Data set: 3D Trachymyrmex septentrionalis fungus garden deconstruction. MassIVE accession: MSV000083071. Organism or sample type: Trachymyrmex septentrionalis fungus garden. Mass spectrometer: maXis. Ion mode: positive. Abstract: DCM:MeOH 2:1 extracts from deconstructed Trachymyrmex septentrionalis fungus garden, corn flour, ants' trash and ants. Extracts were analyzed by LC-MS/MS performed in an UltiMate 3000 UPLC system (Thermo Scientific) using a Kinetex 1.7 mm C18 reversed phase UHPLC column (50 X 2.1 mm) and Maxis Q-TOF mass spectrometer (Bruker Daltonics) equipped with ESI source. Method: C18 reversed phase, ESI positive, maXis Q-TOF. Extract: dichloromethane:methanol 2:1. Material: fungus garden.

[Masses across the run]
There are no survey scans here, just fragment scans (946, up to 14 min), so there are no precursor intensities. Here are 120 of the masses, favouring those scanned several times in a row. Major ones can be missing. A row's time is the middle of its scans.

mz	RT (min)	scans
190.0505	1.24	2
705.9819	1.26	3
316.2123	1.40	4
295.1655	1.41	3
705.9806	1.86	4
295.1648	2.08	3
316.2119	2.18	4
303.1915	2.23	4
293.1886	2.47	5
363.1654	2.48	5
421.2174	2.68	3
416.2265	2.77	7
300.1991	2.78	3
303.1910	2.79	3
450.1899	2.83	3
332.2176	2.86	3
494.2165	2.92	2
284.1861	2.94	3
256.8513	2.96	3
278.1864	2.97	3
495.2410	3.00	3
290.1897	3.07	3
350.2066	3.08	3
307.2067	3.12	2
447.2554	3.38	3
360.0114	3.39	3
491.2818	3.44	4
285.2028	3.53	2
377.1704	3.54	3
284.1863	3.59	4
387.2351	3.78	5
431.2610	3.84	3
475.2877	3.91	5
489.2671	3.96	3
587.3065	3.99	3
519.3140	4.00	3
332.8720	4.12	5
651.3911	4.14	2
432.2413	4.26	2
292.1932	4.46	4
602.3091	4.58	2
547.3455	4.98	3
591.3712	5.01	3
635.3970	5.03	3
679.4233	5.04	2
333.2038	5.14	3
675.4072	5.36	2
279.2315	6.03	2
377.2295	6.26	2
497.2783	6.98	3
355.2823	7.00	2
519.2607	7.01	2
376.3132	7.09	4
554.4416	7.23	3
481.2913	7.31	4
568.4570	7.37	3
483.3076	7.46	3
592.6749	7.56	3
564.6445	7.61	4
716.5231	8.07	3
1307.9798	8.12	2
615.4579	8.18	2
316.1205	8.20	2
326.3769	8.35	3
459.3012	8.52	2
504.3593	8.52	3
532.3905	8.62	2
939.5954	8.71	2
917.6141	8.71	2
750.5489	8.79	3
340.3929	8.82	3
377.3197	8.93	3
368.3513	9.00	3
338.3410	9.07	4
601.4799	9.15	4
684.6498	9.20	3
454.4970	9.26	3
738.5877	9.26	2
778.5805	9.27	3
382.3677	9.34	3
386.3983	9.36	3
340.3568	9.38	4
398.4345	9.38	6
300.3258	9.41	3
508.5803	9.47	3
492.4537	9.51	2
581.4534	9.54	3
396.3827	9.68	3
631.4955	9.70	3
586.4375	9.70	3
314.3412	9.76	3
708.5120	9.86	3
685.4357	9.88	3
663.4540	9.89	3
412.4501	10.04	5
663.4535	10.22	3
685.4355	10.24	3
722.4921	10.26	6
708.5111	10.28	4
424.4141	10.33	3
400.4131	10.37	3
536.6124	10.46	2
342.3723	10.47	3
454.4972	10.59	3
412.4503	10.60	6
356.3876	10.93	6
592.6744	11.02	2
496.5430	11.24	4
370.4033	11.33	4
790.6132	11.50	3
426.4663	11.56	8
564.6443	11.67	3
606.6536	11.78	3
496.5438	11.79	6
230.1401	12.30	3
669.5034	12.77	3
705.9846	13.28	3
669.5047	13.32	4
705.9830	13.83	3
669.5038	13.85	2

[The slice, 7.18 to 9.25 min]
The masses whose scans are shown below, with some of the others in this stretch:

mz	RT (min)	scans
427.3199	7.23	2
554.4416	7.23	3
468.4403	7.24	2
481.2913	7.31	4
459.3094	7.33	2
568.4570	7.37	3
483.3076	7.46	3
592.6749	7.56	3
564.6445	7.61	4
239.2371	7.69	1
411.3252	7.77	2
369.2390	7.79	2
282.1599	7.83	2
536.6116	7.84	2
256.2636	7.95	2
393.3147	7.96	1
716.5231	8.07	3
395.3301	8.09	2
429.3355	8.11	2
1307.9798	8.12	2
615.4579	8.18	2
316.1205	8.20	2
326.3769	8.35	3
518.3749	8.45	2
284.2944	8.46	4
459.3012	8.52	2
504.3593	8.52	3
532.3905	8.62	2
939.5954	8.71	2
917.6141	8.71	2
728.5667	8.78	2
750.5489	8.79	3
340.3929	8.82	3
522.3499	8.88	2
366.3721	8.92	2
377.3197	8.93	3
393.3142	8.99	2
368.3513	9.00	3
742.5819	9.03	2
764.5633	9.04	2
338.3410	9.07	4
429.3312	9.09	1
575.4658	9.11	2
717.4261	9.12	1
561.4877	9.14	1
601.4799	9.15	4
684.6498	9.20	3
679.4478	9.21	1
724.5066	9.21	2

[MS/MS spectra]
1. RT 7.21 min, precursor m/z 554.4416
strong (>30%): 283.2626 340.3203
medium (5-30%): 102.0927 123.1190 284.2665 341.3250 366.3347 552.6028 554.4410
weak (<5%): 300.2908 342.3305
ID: Composition C32H60NO6+; not identified further. (p = 0.96). Class: Fatty Acyls.
Fragment ions:
  102.0927 C5H12NO+
  283.2626 C18H35O2+
  300.2908 C18H38NO2+
  340.3203 C21H42NO2+
  554.4410 C32H60NO6+ precursor

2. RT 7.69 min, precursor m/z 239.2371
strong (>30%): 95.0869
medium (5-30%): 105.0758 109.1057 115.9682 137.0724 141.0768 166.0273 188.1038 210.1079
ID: Tentative composition C16H31O+. (p = 0.82).
Fragment ions:
  95.0869 C7H11+

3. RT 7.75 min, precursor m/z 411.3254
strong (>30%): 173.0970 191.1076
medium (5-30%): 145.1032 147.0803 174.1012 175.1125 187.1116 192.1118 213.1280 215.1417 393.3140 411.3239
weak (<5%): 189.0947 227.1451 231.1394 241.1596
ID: Composition C28H43O2+; not identified further. (p = 1.00). Class: Steroids and steroid derivatives.
Fragment ions:
  147.0803 C10H11O+
  173.0970 C12H13O+
  175.1125 C12H15O+
  187.1116 C13H15O+
  191.1076 C12H15O2+
  213.1280 C15H17O+
  227.1451 C16H19O+
  231.1394 C15H19O2+
  241.1596 C17H21O+
  393.3140 C28H41O+ (loss of H2O)
  411.3239 C28H43O2+ precursor

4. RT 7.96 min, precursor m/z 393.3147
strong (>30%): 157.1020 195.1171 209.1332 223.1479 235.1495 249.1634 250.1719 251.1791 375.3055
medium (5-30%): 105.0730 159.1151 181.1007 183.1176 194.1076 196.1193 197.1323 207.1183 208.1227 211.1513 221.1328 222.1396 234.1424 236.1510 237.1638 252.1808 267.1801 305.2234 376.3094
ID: Tentative composition C28H41O+. (p = 0.86).
Fragment ions:
  157.1020 C12H13+
  181.1007 C14H13+
  183.1176 C14H15+
  195.1171 C15H15+
  197.1323 C15H17+
  207.1183 C16H15+
  209.1332 C16H17+
  221.1328 C17H17+
  222.1396 C17H18+•
  223.1479 C17H19+
  234.1424 C18H18+•
  235.1495 C18H19+
  237.1638 C18H21+
  249.1634 C19H21+
  250.1719 C19H22+•
  251.1791 C19H23+
  375.3055 C28H39+ (loss of H2O)

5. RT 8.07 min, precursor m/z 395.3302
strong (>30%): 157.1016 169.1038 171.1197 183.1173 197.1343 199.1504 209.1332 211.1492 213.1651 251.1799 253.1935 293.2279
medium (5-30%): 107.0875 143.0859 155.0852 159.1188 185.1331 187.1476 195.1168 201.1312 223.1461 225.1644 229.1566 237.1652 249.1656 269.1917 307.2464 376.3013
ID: Composition C28H43O+; not identified further. (p = 1.00). Class: Steroids and steroid derivatives.
Fragment ions:
  143.0859 C11H11+
  155.0852 C12H11+
  157.1016 C12H13+
  183.1173 C14H15+
  185.1331 C14H17+
  187.1476 C14H19+
  195.1168 C15H15+
  197.1343 C15H17+
  209.1332 C16H17+
  211.1492 C16H19+
  213.1651 C16H21+
  225.1644 C17H21+
  237.1652 C18H21+
  251.1799 C19H23+
  269.1917 C19H25O+
  293.2279 C22H29+
Structure candidates, most likely first:
  Cerevisterol, CC(C)C(C)C=CC(C)C1CCC2C3=CC(O)C4(O)CC(O)CCC4(C)C3CCC21C as [M+H-2H2O]+: 22%
  ergosta-5,7,22,24(28)-tetraen-3beta-ol, C=C(C=CC(C)C1CCC2C3=CC=C4CC(O)CCC4(C)C3CCC21C)C(C)C as [M+H]+: 14%
  2beta,3beta,12alpha-trihydroxyergosta-7,22-diene, CC(C)C(C)C=CC(C)C1CCC2C3=CCC4CC(O)C(O)CC4(C)C3CC(O)C21C as [M+H-2H2O]+: 6%
  not listed: 58%

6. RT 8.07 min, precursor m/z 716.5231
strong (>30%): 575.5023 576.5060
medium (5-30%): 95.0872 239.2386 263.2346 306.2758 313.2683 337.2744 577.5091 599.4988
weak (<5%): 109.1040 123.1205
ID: [M+H]+ of PE 34:2, C39H74NO8P (rule-based lipid annotation).
Fragment ions:
  239.2386 C16H31O+
  337.2744 C21H37O3+
  575.5023 C37H67O4+

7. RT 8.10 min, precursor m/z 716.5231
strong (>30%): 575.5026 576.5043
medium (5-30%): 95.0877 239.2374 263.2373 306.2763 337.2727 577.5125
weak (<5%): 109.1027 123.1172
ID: [M+H]+ of PE 34:2, C39H74NO8P (rule-based lipid annotation).
Fragment ions:
  123.1172 C9H15+
  239.2374 C16H31O+
  263.2373 C18H31O+
  337.2727 C21H37O3+
  575.5026 C37H67O4+

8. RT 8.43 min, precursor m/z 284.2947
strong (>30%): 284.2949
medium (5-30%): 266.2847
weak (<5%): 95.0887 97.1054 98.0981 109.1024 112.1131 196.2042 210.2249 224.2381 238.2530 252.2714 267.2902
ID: Likely formula C18H37NO ([M+H]+, ion C18H38NO+). (p = 0.98).
Fragment ions:
  109.1024 C8H13+
  112.1131 C7H14N+
  224.2381 C15H30N+ (loss of C3H8O)
  238.2530 C16H32N+ (loss of C2H6O)
  266.2847 C18H36N+ (loss of H2O)
  284.2949 C18H38NO+ precursor
Structure candidates for C18H37NO [M+H]+, most likely first:
  N-octadecylidenehydroxylamine, CCCCCCCCCCCCCCCCCC=NO: 32%
  N-octadecan-2-ylidenehydroxylamine, CCCCCCCCCCCCCCCCC(C)=NO: 13%
  not listed: 55%

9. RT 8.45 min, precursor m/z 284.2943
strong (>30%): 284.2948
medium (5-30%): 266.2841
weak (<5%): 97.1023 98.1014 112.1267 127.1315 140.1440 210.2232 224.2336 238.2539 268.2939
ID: Likely formula C18H37NO ([M+H]+, ion C18H38NO+). (p = 0.94).
Fragment ions:
  97.1023 C7H13+
  140.1440 C9H18N+
  210.2232 C14H28N+ (loss of C4H10O)
  238.2539 C16H32N+ (loss of C2H6O)
  266.2841 C18H36N+ (loss of H2O)
  284.2948 C18H38NO+ precursor
Structure candidates for C18H37NO [M+H]+, most likely first:
  N-octadecylidenehydroxylamine, CCCCCCCCCCCCCCCCCC=NO: 32%
  N-octadecan-2-ylidenehydroxylamine, CCCCCCCCCCCCCCCCC(C)=NO: 13%
  not listed: 55%

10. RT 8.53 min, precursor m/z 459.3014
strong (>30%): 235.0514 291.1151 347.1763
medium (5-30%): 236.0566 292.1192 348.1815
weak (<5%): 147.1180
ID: Likely formula C28H43O3P ([M+H]+, ion C28H44O3P+). (p = 0.91). Class: Benzene and substituted derivatives.
Fragment ions:
  147.1180 C11H15+
  235.0514 C12H12O3P+
  291.1151 C16H20O3P+
  347.1763 C20H28O3P+
Structure candidates for C28H43O3P [M+H]+, most likely first:
  bis(2,4-ditert-butylphenyl) hydrogen phosphite, CC(C)(C)c1ccc(OP(O)Oc2ccc(C(C)(C)C)cc2C(C)(C)C)c(C(C)(C)C)c1: 49%
  bis(3,5-ditert-butylphenyl) hydrogen phosphite, CC(C)(C)c1cc(OP(O)Oc2cc(C(C)(C)C)cc(C(C)(C)C)c2)cc(C(C)(C)C)c1: 3%
  bis(3,4-ditert-butylphenyl) hydrogen phosphite, CC(C)(C)c1ccc(OP(O)Oc2ccc(C(C)(C)C)c(C(C)(C)C)c2)cc1C(C)(C)C: 3%
  not listed: 45%

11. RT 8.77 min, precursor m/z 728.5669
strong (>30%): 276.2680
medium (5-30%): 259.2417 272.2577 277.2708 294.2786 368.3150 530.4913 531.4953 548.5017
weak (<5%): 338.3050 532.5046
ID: [M+H]+ of HexCer 35:2;O3, C41H77NO9. (p = 0.96).
Fragment ions:
  259.2417 C19H31+
  272.2577 C16H34NO2+
  276.2680 C19H34N+
  294.2786 C19H36NO+
  338.3050 C21H40NO2+
  368.3150 C22H42NO3+

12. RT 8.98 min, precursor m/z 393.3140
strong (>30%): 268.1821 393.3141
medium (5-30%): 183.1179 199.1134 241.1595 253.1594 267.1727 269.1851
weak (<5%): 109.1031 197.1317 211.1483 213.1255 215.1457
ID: Precursor ion composition C28H41O+; no structure assigned.
Fragment ions:
  183.1179 C14H15+
  199.1134 C14H15O+
  211.1483 C16H19+
  241.1595 C17H21O+
  253.1594 C18H21O+
  268.1821 C19H24O+•
  393.3141 C28H41O+ precursor

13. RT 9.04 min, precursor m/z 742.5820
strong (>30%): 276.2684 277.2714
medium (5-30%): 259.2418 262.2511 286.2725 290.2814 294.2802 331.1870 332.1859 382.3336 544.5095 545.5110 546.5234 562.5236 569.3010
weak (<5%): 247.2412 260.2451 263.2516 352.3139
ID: Likely formula C42H79NO9 ([M+H]+, ion C42H80NO9+). (p = 0.90). Class: Sphingolipids.
Fragment ions:
  247.2412 C18H31+
  259.2418 C19H31+
  276.2684 C19H34N+
  294.2802 C19H36NO+
  332.1859 C19H26NO4+
  382.3336 C23H44NO3+
  544.5095 C36H66NO2+
  546.5234 C36H68NO2+
  562.5236 C36H68NO3+

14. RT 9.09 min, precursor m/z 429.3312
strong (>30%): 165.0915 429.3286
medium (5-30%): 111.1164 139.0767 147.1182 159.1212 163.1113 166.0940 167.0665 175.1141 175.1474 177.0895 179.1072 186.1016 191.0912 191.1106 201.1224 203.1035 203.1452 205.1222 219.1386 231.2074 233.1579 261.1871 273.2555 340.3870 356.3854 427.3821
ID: Low-mass fragments fit 147.1182 C11H15+, 139.0767 C8H11O2+, 111.1164 C8H15+.

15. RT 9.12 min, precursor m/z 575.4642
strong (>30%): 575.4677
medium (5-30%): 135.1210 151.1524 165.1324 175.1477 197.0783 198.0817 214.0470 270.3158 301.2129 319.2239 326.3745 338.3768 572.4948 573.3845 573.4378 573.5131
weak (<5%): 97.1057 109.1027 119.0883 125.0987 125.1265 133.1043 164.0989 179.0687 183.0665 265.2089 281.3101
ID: Tentative composition C36H63O5+. A better scan would help confirm this.

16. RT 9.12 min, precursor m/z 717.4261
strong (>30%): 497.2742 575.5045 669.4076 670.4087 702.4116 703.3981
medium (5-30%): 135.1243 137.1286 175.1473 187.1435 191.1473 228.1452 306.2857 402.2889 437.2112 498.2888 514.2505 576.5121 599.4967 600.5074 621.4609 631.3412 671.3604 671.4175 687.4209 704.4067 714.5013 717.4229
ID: Neutral losses: CH2O to 687.4209.

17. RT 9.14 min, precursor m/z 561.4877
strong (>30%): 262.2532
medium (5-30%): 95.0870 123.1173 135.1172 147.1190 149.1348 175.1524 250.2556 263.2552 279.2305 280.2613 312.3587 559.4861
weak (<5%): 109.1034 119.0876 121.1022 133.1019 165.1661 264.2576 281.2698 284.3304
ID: Tentative composition C36H65O4+. This spectrum alone may not be enough to confirm it. Some main peaks are unassigned, so the spectrum may be mixed.

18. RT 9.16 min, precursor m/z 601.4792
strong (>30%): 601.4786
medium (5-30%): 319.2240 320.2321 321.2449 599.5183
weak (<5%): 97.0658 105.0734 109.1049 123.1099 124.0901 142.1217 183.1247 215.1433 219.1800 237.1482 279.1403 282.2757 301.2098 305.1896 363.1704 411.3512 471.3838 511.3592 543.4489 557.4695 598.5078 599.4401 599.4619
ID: Likely formula C36H66O5 ([M+Na]+, ion C36H66NaO5+). A better scan would help confirm this. (p = 0.81).
Fragment ions:
  97.0658 C6H9O+
  215.1433 C15H19O+
  319.2240 C18H32NaO3+
  321.2449 C20H33O3+
  471.3838 C29H52NaO3+
  601.4786 C36H66NaO5+ precursor
Structure candidates for C36H66O5 [M+Na]+, most likely first:
  CCCCCCC(O)CC=CCCCCCCCC(=O)OC(=O)CCCCCCCC=CCC(O)CCCCCC: 18%
  CCCCCCC(O)CC=CCCCCCCCC(=O)OC(CC=CCCCCCCCC(=O)O)CCCCCC: 8%
  CCCCCCC(CC=CCCCCCCCC(=O)O)OC(CC=CCCCCCCCC(=O)O)CCCCCC: 5%
  CCCCCC=CCC(CCCCCCCCC(=O)O)OC(CC=CCCCCC)CCCCCCCCC(=O)O: 4%
  10-[(Z)-10-hydroxyoctadec-12-enoyl]oxyoctadec-12-enoic acid, CCCCCC=CCC(O)CCCCCCCCC(=O)OC(CC=CCCCCC)CCCCCCCCC(=O)O: 4%
  not listed: 61%

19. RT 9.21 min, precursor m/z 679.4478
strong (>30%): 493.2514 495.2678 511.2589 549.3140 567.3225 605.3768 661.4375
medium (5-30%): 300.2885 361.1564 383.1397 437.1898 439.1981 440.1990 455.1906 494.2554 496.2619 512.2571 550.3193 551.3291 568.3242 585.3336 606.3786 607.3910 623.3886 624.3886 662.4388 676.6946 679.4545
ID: Tentative composition C42H64O5P+. (p = 0.51).
Fragment ions:
  361.1564 C20H26O4P+
  383.1397 C22H24O4P+
  437.1898 C26H30O4P+
  493.2514 C30H38O4P+
  495.2678 C30H40O4P+
  549.3140 C34H46O4P+
  551.3291 C34H48O4P+
  567.3225 C34H48O5P+
  605.3768 C38H54O4P+ (loss of C4H10O)
  607.3910 C38H56O4P+ (loss of C4H8O)
  623.3886 C38H56O5P+ (loss of C4H8)
  661.4375 C42H62O4P+ (loss of H2O)
  679.4545 C42H64O5P+ precursor

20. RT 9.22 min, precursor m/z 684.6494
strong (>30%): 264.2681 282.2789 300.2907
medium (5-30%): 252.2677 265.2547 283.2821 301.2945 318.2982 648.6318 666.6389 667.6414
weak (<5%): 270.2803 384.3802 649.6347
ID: Tentatively the lipid Cer 42:0;O4 (C42H85NO5, [M+H]+). (p = 0.53).
Fragment ions:
  264.2681 C18H34N+
  265.2547 C18H33O+
  270.2803 C17H36NO+
  282.2789 C18H36NO+
  300.2907 C18H38NO2+
  648.6318 C42H82NO3+ (loss of 2 H2O)
  666.6389 C42H84NO4+ (loss of H2O)

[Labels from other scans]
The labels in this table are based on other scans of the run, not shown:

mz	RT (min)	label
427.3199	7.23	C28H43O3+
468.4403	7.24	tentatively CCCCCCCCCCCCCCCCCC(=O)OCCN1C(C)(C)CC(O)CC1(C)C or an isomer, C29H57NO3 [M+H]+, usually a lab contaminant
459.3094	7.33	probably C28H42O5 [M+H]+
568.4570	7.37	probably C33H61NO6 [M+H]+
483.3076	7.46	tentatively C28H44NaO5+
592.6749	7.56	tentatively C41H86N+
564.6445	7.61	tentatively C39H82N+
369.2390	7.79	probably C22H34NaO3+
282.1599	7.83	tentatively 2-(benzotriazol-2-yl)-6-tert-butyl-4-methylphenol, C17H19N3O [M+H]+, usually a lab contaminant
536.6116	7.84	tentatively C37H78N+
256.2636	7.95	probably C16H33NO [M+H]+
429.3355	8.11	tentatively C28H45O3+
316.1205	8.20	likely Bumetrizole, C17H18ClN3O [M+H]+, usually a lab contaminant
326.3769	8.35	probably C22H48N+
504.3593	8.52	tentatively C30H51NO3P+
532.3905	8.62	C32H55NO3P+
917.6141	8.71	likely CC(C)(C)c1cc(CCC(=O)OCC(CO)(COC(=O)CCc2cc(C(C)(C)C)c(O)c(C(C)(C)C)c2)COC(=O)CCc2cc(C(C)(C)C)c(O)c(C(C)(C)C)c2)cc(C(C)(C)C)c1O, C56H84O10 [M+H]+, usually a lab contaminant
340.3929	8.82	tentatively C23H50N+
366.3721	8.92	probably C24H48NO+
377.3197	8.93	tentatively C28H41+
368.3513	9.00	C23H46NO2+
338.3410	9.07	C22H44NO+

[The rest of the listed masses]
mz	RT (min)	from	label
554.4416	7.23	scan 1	C32H60NO6+
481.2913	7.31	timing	probably [M+Na]+ of the molecule that gives 459.3094 (C28H42O5)
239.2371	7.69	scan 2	tentatively C16H31O+
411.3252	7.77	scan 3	C28H43O2+
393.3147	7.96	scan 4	tentatively C28H41O+
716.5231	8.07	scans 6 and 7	PE 34:2, C39H74NO8P [M+H]+
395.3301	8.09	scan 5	C28H43O+
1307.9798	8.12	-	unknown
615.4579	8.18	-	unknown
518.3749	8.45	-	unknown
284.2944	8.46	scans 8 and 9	probably C18H37NO [M+H]+
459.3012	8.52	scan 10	probably C28H43O3P [M+H]+
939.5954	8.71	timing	probably [M+Na]+ of the molecule that gives 917.6141 (C56H84O10), usually a lab contaminant
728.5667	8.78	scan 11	HexCer 35:2;O3, C41H77NO9 [M+H]+
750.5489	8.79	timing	probably [M+Na]+ of the molecule that gives 728.5667 (HexCer 35:2;O3)
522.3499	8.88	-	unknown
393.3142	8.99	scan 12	C28H41O+
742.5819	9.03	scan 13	probably C42H79NO9 [M+H]+
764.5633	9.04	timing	probably [M+Na]+ of the molecule that gives 742.5819 (C42H79NO9)
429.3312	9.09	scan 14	unknown
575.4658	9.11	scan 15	tentatively C36H63O5+
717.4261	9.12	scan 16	unknown
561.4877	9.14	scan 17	tentatively C36H65O4+ (the spectrum may be mixed)
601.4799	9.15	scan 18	probably C36H66O5 [M+Na]+
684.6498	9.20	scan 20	tentatively Cer 42:0;O4, C42H85NO5 [M+H]+
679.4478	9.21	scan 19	tentatively C42H64O5P+
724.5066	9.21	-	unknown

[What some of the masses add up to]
- At 7.33 min, 2 masses probably come from one molecule, C28H42O5: 459.3094 [M+H]+ and 481.2913 [M+Na]+.
- At 8.71 min, 2 masses probably come from one molecule, likely CC(C)(C)c1cc(CCC(=O)OCC(CO)(COC(=O)CCc2cc(C(C)(C)C)c(O)c(C(C)(C)C)c2)COC(=O)CCc2cc(C(C)(C)C)c(O)c(C(C)(C)C)c2)cc(C(C)(C)C)c1O (C56H84O10), usually a lab contaminant: 917.6141 [M+H]+ and 939.5954 [M+Na]+.
- At 8.78 min, 2 masses probably come from one molecule, HexCer 35:2;O3 (C41H77NO9): 728.5667 [M+H]+ and 750.5489 [M+Na]+.
- At 9.03 min, 2 masses probably come from one molecule, C42H79NO9: 742.5819 [M+H]+ and 764.5633 [M+Na]+.